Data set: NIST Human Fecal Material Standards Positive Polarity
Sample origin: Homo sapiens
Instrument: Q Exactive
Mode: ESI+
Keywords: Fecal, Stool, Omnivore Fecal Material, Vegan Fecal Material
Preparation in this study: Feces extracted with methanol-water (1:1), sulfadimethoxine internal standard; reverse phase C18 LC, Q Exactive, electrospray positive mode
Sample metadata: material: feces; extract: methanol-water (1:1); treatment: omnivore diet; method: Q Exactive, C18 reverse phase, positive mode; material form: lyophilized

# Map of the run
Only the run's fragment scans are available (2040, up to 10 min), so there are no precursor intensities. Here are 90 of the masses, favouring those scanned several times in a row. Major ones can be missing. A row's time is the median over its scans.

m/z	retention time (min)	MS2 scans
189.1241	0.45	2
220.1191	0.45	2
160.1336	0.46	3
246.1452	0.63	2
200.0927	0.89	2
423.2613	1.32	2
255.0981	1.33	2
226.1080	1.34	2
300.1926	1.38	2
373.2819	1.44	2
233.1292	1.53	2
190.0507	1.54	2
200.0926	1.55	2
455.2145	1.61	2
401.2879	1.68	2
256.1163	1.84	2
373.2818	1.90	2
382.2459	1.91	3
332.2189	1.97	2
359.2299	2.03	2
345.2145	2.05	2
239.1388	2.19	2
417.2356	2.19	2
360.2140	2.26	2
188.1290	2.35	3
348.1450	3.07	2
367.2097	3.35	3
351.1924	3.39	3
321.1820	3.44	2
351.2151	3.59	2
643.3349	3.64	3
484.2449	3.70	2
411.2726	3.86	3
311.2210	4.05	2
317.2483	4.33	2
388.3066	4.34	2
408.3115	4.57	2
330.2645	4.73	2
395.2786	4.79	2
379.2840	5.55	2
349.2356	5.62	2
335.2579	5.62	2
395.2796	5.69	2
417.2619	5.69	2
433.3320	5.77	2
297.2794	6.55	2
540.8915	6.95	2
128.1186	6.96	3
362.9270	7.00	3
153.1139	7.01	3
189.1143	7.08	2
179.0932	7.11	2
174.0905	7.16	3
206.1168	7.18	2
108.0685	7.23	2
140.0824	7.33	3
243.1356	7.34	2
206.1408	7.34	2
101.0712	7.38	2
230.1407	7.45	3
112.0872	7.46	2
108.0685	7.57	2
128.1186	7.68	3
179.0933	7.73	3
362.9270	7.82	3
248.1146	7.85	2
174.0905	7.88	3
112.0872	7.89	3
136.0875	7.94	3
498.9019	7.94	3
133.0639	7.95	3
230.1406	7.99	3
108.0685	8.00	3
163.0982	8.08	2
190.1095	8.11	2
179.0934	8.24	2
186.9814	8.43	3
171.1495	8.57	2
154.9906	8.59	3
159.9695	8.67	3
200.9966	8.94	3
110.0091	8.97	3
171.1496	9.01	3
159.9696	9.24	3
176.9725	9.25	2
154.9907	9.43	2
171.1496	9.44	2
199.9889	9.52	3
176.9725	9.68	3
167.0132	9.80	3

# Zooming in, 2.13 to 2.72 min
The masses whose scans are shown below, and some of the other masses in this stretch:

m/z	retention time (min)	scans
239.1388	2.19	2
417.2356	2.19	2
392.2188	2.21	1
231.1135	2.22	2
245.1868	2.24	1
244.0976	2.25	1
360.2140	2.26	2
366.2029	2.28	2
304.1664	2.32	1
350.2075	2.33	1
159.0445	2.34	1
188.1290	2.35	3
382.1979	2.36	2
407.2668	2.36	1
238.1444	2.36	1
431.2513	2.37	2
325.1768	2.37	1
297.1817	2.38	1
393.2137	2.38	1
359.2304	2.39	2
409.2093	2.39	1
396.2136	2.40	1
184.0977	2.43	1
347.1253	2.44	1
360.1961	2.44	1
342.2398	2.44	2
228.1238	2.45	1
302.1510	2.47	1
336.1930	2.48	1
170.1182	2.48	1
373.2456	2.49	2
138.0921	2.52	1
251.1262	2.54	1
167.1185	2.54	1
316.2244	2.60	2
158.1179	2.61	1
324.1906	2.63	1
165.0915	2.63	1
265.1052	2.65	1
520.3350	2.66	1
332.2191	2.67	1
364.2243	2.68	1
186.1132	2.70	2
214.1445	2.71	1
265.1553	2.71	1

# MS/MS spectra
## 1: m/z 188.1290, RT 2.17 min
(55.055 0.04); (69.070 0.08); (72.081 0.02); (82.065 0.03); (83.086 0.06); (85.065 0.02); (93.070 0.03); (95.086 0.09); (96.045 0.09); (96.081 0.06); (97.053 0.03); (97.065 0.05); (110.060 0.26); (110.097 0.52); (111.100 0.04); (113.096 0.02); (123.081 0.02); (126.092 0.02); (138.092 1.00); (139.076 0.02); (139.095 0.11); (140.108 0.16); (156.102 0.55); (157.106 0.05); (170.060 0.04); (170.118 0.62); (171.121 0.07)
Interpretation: Likely formula C9H17NO3 ([M+H]+, ion C9H18NO3+). (p = 0.99).
Peak assignments: m/z 69.070 C5H9+ | m/z 83.086 C6H11+ | m/z 95.086 C7H11+ (C2H7NO3 lost) | m/z 96.045 C5H6NO+ | m/z 96.081 C6H10N+ (C3H8O3 lost) | m/z 97.065 C6H9O+ (C3H9NO2 lost) | m/z 110.060 C6H8NO+ | m/z 110.097 C7H12N+ (C2H6O3 lost) | m/z 138.092 C8H12NO+ | m/z 140.108 C8H14NO+ (CH4O2 lost) | m/z 156.102 C8H14NO2+ (CH4O lost) | m/z 170.118 C9H16NO2+ (H2O lost)

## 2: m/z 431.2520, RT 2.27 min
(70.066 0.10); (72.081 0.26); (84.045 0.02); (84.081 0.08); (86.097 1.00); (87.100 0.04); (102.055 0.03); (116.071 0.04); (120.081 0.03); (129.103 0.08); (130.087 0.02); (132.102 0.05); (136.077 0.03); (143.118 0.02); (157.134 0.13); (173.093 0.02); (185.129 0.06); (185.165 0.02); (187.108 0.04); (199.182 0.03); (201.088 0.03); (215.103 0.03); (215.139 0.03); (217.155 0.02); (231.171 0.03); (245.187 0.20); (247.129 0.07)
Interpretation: [M+H]+ of C19H34N4O7; a weak lead is CCC(C)C(N)C(=O)NC(C)C(=O)NC(C(=O)NC(CCC(=O)O)C(=O)O)C(C)C or something close to it. (p = 0.51).
Peak assignments: m/z 70.066 C4H8N+ | m/z 72.081 C4H10N+ | m/z 84.081 C5H10N+ | m/z 86.097 C5H12N+ | m/z 129.103 C6H13N2O+ | m/z 132.102 C6H14NO2+ | m/z 157.134 C8H17N2O+ | m/z 185.129 C9H17N2O2+ | m/z 187.108 C8H15N2O3+ | m/z 245.187 C12H25N2O3+ | m/z 247.129 C10H19N2O5+

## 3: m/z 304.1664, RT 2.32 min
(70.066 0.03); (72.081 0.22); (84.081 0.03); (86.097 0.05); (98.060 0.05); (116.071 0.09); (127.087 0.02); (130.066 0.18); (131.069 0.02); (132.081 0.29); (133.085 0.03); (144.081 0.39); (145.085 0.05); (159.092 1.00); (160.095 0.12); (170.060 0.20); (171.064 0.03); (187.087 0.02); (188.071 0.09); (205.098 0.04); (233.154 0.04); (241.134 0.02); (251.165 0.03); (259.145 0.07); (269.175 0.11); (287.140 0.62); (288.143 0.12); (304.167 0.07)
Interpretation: Likely tryptophylvaline, CC(C)C(NC(=O)C(N)Cc1c[nH]c2ccccc12)C(=O)O or a close isomer (C16H21N3O3, [M+H]+). (p = 0.74).
Peak assignments: m/z 72.081 C4H10N+ | m/z 86.097 C5H12N+ | m/z 98.060 C5H8NO+ | m/z 116.071 C5H10NO2+ | m/z 130.066 C9H8N+ | m/z 132.081 C9H10N+ | m/z 144.081 C10H10N+ | m/z 159.092 C10H11N2+ | m/z 170.060 C11H8NO+ | m/z 188.071 C11H10NO2+ | m/z 259.145 C15H19N2O2+ (CH3NO lost) | m/z 287.140 C16H19N2O3+ (NH3 lost) | m/z 304.167 C16H22N3O3+ (precursor)

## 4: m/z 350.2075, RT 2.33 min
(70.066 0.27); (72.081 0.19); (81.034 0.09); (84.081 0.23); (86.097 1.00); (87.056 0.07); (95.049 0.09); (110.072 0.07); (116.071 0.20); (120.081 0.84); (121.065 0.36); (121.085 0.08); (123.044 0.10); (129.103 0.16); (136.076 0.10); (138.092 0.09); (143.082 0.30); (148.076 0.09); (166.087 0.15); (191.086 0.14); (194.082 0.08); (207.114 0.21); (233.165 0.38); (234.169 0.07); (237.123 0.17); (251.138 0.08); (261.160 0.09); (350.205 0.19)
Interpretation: [M+H]+ of C18H27N3O4; a weak lead is Leu-Ala-Phe, CC(C)CC(N)C(=O)NC(C)C(=O)NC(Cc1ccccc1)C(=O)O or something close to it. (p = 0.52).
Peak assignments: m/z 70.066 C4H8N+ | m/z 72.081 C4H10N+ | m/z 81.034 C5H5O+ | m/z 84.081 C5H10N+ | m/z 86.097 C5H12N+ | m/z 87.056 C3H7N2O+ | m/z 95.049 C6H7O+ | m/z 110.072 C5H8N3+ | m/z 116.071 C5H10NO2+ | m/z 120.081 C8H10N+ | m/z 121.065 C8H9O+ | m/z 123.044 C7H7O2+ | m/z 129.103 C6H13N2O+ | m/z 136.076 C8H10NO+ | m/z 138.092 C8H12NO+ | m/z 143.082 C6H11N2O2+ | m/z 148.076 C9H10NO+ | m/z 166.087 C9H12NO2+ | m/z 191.086 C15H11+ | m/z 194.082 C10H12NO3+ | m/z 207.114 C11H15N2O2+ | m/z 233.165 C14H21N2O+ | m/z 237.123 C12H17N2O3+ | m/z 261.160 C15H21N2O2+ (C3H7NO2 lost) | m/z 350.205 C18H28N3O4+ (precursor)

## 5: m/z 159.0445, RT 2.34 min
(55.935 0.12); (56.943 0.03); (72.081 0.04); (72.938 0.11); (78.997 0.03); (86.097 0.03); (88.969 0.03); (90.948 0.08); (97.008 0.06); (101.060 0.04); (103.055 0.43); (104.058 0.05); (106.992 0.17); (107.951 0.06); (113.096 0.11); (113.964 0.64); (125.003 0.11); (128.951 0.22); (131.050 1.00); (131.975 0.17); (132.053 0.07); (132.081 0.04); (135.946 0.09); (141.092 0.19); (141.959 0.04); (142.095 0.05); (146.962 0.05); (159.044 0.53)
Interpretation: Ion formula probably C10H7O2+. Possibly formed in the source.

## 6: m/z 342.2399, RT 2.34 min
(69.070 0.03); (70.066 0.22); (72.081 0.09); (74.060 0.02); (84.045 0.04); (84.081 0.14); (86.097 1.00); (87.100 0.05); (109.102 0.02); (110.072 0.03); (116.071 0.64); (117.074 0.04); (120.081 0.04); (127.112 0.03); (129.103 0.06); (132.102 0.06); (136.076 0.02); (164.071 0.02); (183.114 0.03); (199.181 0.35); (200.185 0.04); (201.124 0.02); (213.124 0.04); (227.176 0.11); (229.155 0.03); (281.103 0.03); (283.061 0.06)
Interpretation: [M+H]+ of C17H31N3O4; a weak lead is Ile-Ile-Pro, CCC(C)C(N)C(=O)NC(C(=O)N1CCCC1C(=O)O)C(C)CC or something close to it. (p = 0.52).
Peak assignments: m/z 70.066 C4H8N+ | m/z 72.081 C4H10N+ | m/z 84.045 C4H6NO+ | m/z 84.081 C5H10N+ | m/z 86.097 C5H12N+ | m/z 116.071 C5H10NO2+ | m/z 120.081 C8H10N+ | m/z 129.103 C6H13N2O+ | m/z 132.102 C6H14NO2+ | m/z 199.181 C11H23N2O+ | m/z 227.176 C12H23N2O2+
Possible structures for C17H31N3O4 [M+H]+ (probability): 0.25 Ile-Ile-Pro, CCC(C)C(N)C(=O)NC(C(=O)N1CCCC1C(=O)O)C(C)CC | 0.08 Ile-Leu-Pro, CCC(C)C(N)C(=O)NC(CC(C)C)C(=O)N1CCCC1C(=O)O | 0.05 Leu-Ile-Pro, CCC(C)C(NC(=O)C(N)CC(C)C)C(=O)N1CCCC1C(=O)O | 0.05 Leu-Leu-Pro, CC(C)CC(N)C(=O)NC(CC(C)C)C(=O)N1CCCC1C(=O)O | 0.57 other

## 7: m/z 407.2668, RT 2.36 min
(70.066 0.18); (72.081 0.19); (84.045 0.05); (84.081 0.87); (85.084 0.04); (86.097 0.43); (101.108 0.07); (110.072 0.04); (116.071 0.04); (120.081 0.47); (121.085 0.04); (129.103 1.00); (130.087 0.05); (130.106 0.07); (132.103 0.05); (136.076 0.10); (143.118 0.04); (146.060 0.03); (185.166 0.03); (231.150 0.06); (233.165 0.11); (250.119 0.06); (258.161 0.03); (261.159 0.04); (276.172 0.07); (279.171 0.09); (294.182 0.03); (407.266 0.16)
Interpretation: Likely formula C21H34N4O4 ([M+H]+, ion C21H35N4O4+). (p = 0.97).
Peak assignments: m/z 70.066 C4H8N+ | m/z 72.081 C4H10N+ | m/z 84.045 C4H6NO+ | m/z 84.081 C5H10N+ | m/z 86.097 C5H12N+ | m/z 101.108 C5H13N2+ | m/z 110.072 C5H8N3+ | m/z 120.081 C8H10N+ | m/z 129.103 C6H13N2O+ | m/z 130.087 C6H12NO2+ | m/z 132.103 C6H14NO2+ | m/z 136.076 C8H10NO+ | m/z 143.118 C7H15N2O+ | m/z 231.150 C14H19N2O+ | m/z 233.165 C14H21N2O+ | m/z 250.119 C12H16N3O3+ | m/z 276.172 C15H22N3O2+ | m/z 279.171 C15H23N2O3+ | m/z 407.266 C21H35N4O4+ (precursor)
Possible structures for C21H34N4O4 [M+H]+ (probability): 0.17 Lys-Leu-Phe, CC(C)CC(NC(=O)C(N)CCCCN)C(=O)NC(Cc1ccccc1)C(=O)O | 0.12 Lys-Ile-Phe, CCC(C)C(NC(=O)C(N)CCCCN)C(=O)NC(Cc1ccccc1)C(=O)O | 0.05 Leu-Lys-Phe, CC(C)CC(N)C(=O)NC(CCCCN)C(=O)NC(Cc1ccccc1)C(=O)O | 0.66 other

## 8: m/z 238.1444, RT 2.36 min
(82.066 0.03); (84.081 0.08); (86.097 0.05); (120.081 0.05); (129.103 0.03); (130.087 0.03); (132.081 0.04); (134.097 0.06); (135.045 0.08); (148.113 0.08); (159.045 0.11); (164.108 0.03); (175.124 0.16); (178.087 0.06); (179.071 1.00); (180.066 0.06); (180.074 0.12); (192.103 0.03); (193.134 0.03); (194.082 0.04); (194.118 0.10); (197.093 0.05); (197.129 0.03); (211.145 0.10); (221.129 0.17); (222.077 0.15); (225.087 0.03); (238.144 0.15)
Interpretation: Likely formula C13H20NO3 ([M]+, ion C13H20NO3+). (p = 0.76).
Peak assignments: m/z 84.081 C5H10N+ | m/z 86.097 C5H12N+ | m/z 120.081 C8H10N+ | m/z 132.081 C9H10N+ | m/z 134.097 C9H12N+ | m/z 135.045 C8H7O2+ | m/z 148.113 C10H14N+ (C3H6O3 lost) | m/z 178.087 C10H12NO2+ (C3H8O lost) | m/z 179.071 C10H11O3+ (C3H9N lost) | m/z 180.066 C9H10NO3+ (C4H10 lost) | m/z 194.082 C10H12NO3+ (C3H8 lost) | m/z 194.118 C11H16NO2+ (C2H4O lost) | m/z 238.144 C13H20NO3+ (precursor)

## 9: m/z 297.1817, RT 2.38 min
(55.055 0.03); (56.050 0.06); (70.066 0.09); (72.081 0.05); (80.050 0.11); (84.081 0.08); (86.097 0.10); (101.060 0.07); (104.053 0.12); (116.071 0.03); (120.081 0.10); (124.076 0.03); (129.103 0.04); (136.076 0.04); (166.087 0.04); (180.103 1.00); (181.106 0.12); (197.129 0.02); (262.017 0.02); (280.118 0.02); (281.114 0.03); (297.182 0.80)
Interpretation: Ion formula probably C15H25N2O4+. (p = 0.51).
Peak assignments: m/z 56.050 C3H6N+ | m/z 70.066 C4H8N+ | m/z 72.081 C4H10N+ | m/z 80.050 C5H6N+ | m/z 84.081 C5H10N+ | m/z 86.097 C5H12N+ | m/z 101.060 C5H9O2+ | m/z 120.081 C8H10N+ | m/z 136.076 C8H10NO+ | m/z 180.103 C10H14NO2+ | m/z 297.182 C15H25N2O4+ (precursor)

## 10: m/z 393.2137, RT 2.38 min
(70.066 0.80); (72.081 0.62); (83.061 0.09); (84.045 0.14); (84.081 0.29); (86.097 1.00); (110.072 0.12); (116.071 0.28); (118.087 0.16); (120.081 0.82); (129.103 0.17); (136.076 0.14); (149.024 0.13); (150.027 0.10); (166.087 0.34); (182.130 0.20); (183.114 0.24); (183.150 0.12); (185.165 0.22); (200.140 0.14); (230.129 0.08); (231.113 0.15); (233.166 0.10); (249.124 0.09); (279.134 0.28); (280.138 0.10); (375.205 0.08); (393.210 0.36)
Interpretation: Ion formula probably C19H29N4O5+. Another ion of the same compound would help confirm this. (p = 0.63).
Peak assignments: m/z 70.066 C4H8N+ | m/z 72.081 C4H10N+ | m/z 83.061 C4H7N2+ | m/z 84.045 C4H6NO+ | m/z 84.081 C5H10N+ | m/z 86.097 C5H12N+ | m/z 110.072 C5H8N3+ | m/z 116.071 C5H10NO2+ | m/z 118.087 C5H12NO2+ | m/z 120.081 C8H10N+ | m/z 129.103 C6H13N2O+ | m/z 136.076 C8H10NO+ | m/z 149.024 C8H5O3+ | m/z 166.087 C9H12NO2+ | m/z 182.130 C9H16N3O+ | m/z 183.114 C9H15N2O2+ | m/z 183.150 C10H19N2O+ | m/z 185.165 C10H21N2O+ | m/z 200.140 C9H18N3O2+ | m/z 230.129 C13H16N3O+ | m/z 231.113 C13H15N2O2+ | m/z 233.166 C14H21N2O+ | m/z 249.124 C13H17N2O3+ | m/z 279.134 C14H19N2O4+ | m/z 375.205 C19H27N4O4+ (H2O lost)

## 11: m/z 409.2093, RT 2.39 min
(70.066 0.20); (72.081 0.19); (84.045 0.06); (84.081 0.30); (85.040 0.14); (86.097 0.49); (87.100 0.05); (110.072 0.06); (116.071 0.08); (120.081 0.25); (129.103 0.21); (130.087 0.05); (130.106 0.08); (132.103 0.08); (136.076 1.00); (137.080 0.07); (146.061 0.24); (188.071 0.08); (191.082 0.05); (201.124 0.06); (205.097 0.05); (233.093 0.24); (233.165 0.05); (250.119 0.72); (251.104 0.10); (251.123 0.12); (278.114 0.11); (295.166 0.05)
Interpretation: Likely formula C19H28N4O6 ([M+H]+, ion C19H29N4O6+). (p = 1.00).
Peak assignments: m/z 70.066 C4H8N+ | m/z 72.081 C4H10N+ | m/z 84.045 C4H6NO+ | m/z 84.081 C5H10N+ | m/z 85.040 C3H5N2O+ | m/z 86.097 C5H12N+ | m/z 110.072 C5H8N3+ | m/z 116.071 C5H10NO2+ | m/z 120.081 C8H10N+ | m/z 129.103 C6H13N2O+ | m/z 130.087 C6H12NO2+ | m/z 132.103 C6H14NO2+ | m/z 136.076 C8H10NO+ | m/z 146.061 C9H8NO+ | m/z 188.071 C11H10NO2+ | m/z 191.082 C10H11N2O2+ | m/z 201.124 C9H17N2O3+ | m/z 205.097 C11H13N2O2+ | m/z 233.093 C12H13N2O3+ | m/z 233.165 C14H21N2O+ | m/z 250.119 C12H16N3O3+ | m/z 251.104 C12H15N2O4+ | m/z 278.114 C13H16N3O4+ | m/z 295.166 C15H23N2O4+
Possible structures for C19H28N4O6 [M+H]+ (probability): 0.10 Asn-Tyr-Ile, CCC(C)C(NC(=O)C(Cc1ccc(O)cc1)NC(=O)C(N)CC(N)=O)C(=O)O | 0.07 Asn-Tyr-Leu, CC(C)CC(NC(=O)C(Cc1ccc(O)cc1)NC(=O)C(N)CC(N)=O)C(=O)O | 0.83 other

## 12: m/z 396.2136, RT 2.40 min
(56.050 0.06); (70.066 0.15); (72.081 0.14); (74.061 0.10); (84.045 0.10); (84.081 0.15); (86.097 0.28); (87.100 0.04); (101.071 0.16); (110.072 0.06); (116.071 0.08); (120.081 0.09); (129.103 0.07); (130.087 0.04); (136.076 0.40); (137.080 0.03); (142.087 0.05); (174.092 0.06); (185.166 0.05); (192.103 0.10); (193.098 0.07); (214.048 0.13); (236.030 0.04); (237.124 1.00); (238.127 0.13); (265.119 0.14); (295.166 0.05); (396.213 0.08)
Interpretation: [M+H]+ of C19H29N3O6; a weak lead is Thr-Tyr-Ile, CCC(C)C(NC(=O)C(Cc1ccc(O)cc1)NC(=O)C(N)C(C)O)C(=O)O or something close to it. (p = 0.52).
Peak assignments: m/z 56.050 C3H6N+ | m/z 70.066 C4H8N+ | m/z 72.081 C4H10N+ | m/z 74.061 C3H8NO+ | m/z 84.045 C4H6NO+ | m/z 84.081 C5H10N+ | m/z 86.097 C5H12N+ | m/z 101.071 C4H9N2O+ | m/z 110.072 C5H8N3+ | m/z 116.071 C5H10NO2+ | m/z 120.081 C8H10N+ | m/z 129.103 C6H13N2O+ | m/z 136.076 C8H10NO+ | m/z 142.087 C7H12NO2+ | m/z 174.092 C11H12NO+ | m/z 185.166 C10H21N2O+ | m/z 192.103 C11H14NO2+ | m/z 193.098 C10H13N2O2+ | m/z 214.048 C9H10O6+• | m/z 237.124 C12H17N2O3+ | m/z 265.119 C13H17N2O4+ | m/z 295.166 C15H23N2O4+ | m/z 396.213 C19H30N3O6+ (precursor)

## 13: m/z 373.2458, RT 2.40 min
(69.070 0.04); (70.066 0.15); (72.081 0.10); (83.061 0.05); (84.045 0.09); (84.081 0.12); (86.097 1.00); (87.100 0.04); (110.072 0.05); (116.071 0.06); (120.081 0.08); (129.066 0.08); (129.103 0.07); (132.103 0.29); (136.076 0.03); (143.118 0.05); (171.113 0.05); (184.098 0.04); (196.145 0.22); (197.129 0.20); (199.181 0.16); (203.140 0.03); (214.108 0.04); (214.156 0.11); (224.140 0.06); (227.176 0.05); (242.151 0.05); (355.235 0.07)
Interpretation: Likely formula C17H32N4O5 ([M+H]+, ion C17H33N4O5+). (p = 0.96).
Peak assignments: m/z 69.070 C5H9+ | m/z 70.066 C4H8N+ | m/z 72.081 C4H10N+ | m/z 83.061 C4H7N2+ | m/z 84.045 C4H6NO+ | m/z 84.081 C5H10N+ | m/z 86.097 C5H12N+ | m/z 110.072 C5H8N3+ | m/z 116.071 C5H10NO2+ | m/z 120.081 C8H10N+ | m/z 129.066 C5H9N2O2+ | m/z 129.103 C6H13N2O+ | m/z 132.103 C6H14NO2+ | m/z 143.118 C7H15N2O+ | m/z 171.113 C8H15N2O2+ | m/z 196.145 C10H18N3O+ | m/z 197.129 C10H17N2O2+ | m/z 199.181 C11H23N2O+ | m/z 214.156 C10H20N3O2+ | m/z 224.140 C11H18N3O2+ | m/z 227.176 C12H23N2O2+ | m/z 242.151 C11H20N3O3+ | m/z 355.235 C17H31N4O4+ (H2O lost)
Possible structures for C17H32N4O5 [M+H]+ (probability): 0.08 Gln-Ile-Leu, CCC(C)C(NC(=O)C(N)CCC(N)=O)C(=O)NC(CC(C)C)C(=O)O | 0.05 Gln-Leu-Ile, CCC(C)C(NC(=O)C(CC(C)C)NC(=O)C(N)CCC(N)=O)C(=O)O | 0.05 Gln-Leu-Leu, CC(C)CC(NC(=O)C(CC(C)C)NC(=O)C(N)CCC(N)=O)C(=O)O | 0.82 other

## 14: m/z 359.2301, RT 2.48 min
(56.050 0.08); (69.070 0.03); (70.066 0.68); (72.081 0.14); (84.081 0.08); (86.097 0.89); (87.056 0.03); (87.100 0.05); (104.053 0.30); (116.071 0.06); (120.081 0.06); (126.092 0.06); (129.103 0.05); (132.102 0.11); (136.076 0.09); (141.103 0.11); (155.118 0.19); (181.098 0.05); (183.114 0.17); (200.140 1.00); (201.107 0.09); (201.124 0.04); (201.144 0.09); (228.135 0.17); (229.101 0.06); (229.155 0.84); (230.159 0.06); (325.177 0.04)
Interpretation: [M+H]+ of C16H30N4O5; a weak lead is Asn-Leu-Ile, CCC(C)C(NC(=O)C(CC(C)C)NC(=O)C(N)CC(N)=O)C(=O)O or something close to it. (p = 0.52). Class: Polypeptides.
Peak assignments: m/z 56.050 C3H6N+ | m/z 70.066 C4H8N+ | m/z 72.081 C4H10N+ | m/z 84.081 C5H10N+ | m/z 86.097 C5H12N+ | m/z 116.071 C5H10NO2+ | m/z 120.081 C8H10N+ | m/z 126.092 C7H12NO+ | m/z 129.103 C6H13N2O+ | m/z 132.102 C6H14NO2+ | m/z 136.076 C8H10NO+ | m/z 141.103 C7H13N2O+ | m/z 155.118 C8H15N2O+ | m/z 181.098 C9H13N2O2+ | m/z 183.114 C9H15N2O2+ | m/z 200.140 C9H18N3O2+ | m/z 201.124 C9H17N2O3+ | m/z 228.135 C10H18N3O3+ | m/z 229.155 C11H21N2O3+

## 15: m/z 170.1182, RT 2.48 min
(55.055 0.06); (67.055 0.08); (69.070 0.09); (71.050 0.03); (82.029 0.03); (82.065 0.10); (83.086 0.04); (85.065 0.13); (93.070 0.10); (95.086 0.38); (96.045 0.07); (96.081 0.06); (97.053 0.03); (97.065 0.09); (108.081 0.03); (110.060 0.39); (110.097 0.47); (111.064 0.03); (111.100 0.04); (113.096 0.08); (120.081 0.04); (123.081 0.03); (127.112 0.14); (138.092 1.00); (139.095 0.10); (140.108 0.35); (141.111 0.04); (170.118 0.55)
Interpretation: Likely formula C9H15NO2 ([M+H]+, ion C9H16NO2+). (p = 0.84).
Peak assignments: m/z 55.055 C4H7+ | m/z 67.055 C5H7+ | m/z 69.070 C5H9+ | m/z 82.065 C5H8N+ (C4H8O2 lost) | m/z 83.086 C6H11+ (C3H5NO2 lost) | m/z 85.065 C5H9O+ (C4H7NO lost) | m/z 93.070 C7H9+ (C2H7NO2 lost) | m/z 95.086 C7H11+ (C2H5NO2 lost) | m/z 96.045 C5H6NO+ (C4H10O lost) | m/z 96.081 C6H10N+ (C3H6O2 lost) | m/z 97.065 C6H9O+ (C3H7NO lost) | m/z 110.060 C6H8NO+ (C3H8O lost) | m/z 110.097 C7H12N+ (C2H4O2 lost) | m/z 113.096 C7H13O+ (C2H3NO lost) | m/z 127.112 C8H15O+ (HNCO lost) | m/z 138.092 C8H12NO+ (CH4O lost) | m/z 140.108 C8H14NO+ (CH2O lost) | m/z 170.118 C9H16NO2+ (precursor)

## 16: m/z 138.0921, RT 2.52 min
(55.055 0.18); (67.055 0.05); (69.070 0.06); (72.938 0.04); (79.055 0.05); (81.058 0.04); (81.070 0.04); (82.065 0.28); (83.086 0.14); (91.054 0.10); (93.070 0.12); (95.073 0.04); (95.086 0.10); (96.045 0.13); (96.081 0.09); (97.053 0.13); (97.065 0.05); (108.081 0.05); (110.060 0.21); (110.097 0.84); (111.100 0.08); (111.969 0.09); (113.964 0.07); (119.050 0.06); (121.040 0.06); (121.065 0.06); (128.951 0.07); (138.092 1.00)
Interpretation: Ion formula probably C8H12NO+. (p = 0.85).
Peak assignments: m/z 55.055 C4H7+ (C4H5NO lost) | m/z 67.055 C5H7+ (C3H5NO lost) | m/z 69.070 C5H9+ (C3H3NO lost) | m/z 79.055 C6H7+ (C2H5NO lost) | m/z 81.070 C6H9+ (C2H3NO lost) | m/z 82.065 C5H8N+ (C3H4O lost) | m/z 83.086 C6H11+ (C2HNO lost) | m/z 91.054 C7H7+ (CH5NO lost) | m/z 93.070 C7H9+ (CH3NO lost) | m/z 95.086 C7H11+ (HNCO lost) | m/z 96.045 C5H6NO+ (C3H6 lost) | m/z 96.081 C6H10N+ (C2H2O lost) | m/z 97.065 C6H9O+ (C2H3N lost) | m/z 108.081 C7H10N+ (CH2O lost) | m/z 110.060 C6H8NO+ (C2H4 lost) | m/z 110.097 C7H12N+ (CO lost) | m/z 121.065 C8H9O+ (NH3 lost) | m/z 138.092 C8H12NO+ (precursor)

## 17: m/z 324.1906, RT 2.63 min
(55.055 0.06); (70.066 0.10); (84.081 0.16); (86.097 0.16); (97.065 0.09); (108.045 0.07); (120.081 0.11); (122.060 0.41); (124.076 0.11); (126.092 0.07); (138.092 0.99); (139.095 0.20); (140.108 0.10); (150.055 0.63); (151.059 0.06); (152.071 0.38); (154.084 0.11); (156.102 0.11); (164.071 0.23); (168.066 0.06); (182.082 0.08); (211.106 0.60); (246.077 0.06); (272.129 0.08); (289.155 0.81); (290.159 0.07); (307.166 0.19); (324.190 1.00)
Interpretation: Likely formula C14H27N3O4 ([M+Na]+, ion C14H27N3NaO4+). (p = 0.89).
Peak assignments: m/z 55.055 C4H7+ | m/z 70.066 C4H8N+ | m/z 84.081 C5H10N+ | m/z 86.097 C5H12N+ | m/z 97.065 C6H9O+ | m/z 108.045 C6H6NO+ | m/z 120.081 C8H10N+ | m/z 122.060 C7H8NO+ | m/z 124.076 C7H10NO+ | m/z 126.092 C7H12NO+ | m/z 138.092 C8H12NO+ | m/z 140.108 C8H14NO+ | m/z 150.055 C8H8NO2+ | m/z 152.071 C8H10NO2+ | m/z 154.084 C6H13NNaO2+ | m/z 156.102 C8H14NO2+ | m/z 164.071 C9H10NO2+ | m/z 168.066 C8H10NO3+ | m/z 182.082 C9H12NO3+ | m/z 211.106 C8H16N2NaO3+ | m/z 324.190 C14H27N3NaO4+ (precursor)

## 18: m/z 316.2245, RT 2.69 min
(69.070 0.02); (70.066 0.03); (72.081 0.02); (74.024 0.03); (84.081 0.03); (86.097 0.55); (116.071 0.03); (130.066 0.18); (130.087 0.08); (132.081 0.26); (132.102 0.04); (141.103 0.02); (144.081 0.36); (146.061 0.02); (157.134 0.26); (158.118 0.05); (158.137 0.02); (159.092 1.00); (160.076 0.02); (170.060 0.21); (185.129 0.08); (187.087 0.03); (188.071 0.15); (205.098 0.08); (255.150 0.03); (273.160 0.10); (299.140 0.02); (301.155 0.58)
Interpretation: Ion formula probably C15H30N3O4+. (p = 0.71).
Peak assignments: m/z 86.097 C5H12N+ | m/z 130.066 C9H8N+ | m/z 130.087 C6H12NO2+ | m/z 132.081 C9H10N+ | m/z 144.081 C10H10N+ | m/z 157.134 C8H17N2O+ | m/z 158.118 C8H16NO2+ | m/z 159.092 C10H11N2+ | m/z 170.060 C11H8NO+ | m/z 185.129 C9H17N2O2+

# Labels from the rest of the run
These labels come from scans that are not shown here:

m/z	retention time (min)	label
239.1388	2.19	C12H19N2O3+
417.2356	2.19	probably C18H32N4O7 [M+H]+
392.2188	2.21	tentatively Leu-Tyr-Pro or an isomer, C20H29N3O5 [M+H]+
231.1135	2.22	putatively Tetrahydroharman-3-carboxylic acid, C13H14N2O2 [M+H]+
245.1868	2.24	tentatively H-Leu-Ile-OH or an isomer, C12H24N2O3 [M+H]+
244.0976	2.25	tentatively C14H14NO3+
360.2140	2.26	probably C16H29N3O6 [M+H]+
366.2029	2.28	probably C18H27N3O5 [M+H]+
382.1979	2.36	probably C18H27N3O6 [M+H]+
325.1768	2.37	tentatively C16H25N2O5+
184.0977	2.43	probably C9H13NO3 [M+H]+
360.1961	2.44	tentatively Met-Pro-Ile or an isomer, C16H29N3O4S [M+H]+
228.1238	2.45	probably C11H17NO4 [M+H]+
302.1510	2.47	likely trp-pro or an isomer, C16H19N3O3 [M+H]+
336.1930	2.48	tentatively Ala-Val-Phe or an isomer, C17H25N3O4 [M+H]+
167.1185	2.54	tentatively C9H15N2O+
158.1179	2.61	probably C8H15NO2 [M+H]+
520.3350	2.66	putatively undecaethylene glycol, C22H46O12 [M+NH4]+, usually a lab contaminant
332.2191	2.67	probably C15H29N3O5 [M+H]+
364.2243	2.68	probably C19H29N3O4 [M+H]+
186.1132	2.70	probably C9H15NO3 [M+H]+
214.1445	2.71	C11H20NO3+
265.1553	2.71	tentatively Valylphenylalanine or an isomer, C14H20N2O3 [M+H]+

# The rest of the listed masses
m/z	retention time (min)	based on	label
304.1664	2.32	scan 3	likely tryptophylvaline or an isomer, C16H21N3O3 [M+H]+
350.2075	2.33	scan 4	tentatively Leu-Ala-Phe or an isomer, C18H27N3O4 [M+H]+
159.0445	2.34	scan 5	tentatively C10H7O2+
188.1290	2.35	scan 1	probably C9H17NO3 [M+H]+
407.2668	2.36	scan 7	probably C21H34N4O4 [M+H]+
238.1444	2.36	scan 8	probably C13H20NO3 [M]+
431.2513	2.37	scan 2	tentatively CCC(C)C(N)C(=O)NC(C)C(=O)NC(C(=O)NC(CCC(=O)O)C(=O)O)C(C)C or an isomer, C19H34N4O7 [M+H]+
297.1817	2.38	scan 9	tentatively C15H25N2O4+
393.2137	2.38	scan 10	tentatively C19H29N4O5+
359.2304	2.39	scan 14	tentatively Asn-Leu-Ile or an isomer, C16H30N4O5 [M+H]+
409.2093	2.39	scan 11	probably C19H28N4O6 [M+H]+
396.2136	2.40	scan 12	tentatively Thr-Tyr-Ile or an isomer, C19H29N3O6 [M+H]+
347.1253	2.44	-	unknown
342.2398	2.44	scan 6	tentatively Ile-Ile-Pro or an isomer, C17H31N3O4 [M+H]+
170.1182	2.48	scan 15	probably C9H15NO2 [M+H]+
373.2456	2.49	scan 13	probably C17H32N4O5 [M+H]+
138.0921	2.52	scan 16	tentatively C8H12NO+
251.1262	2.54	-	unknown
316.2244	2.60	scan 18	tentatively C15H30N3O4+
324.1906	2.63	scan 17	probably C14H27N3O4 [M+Na]+
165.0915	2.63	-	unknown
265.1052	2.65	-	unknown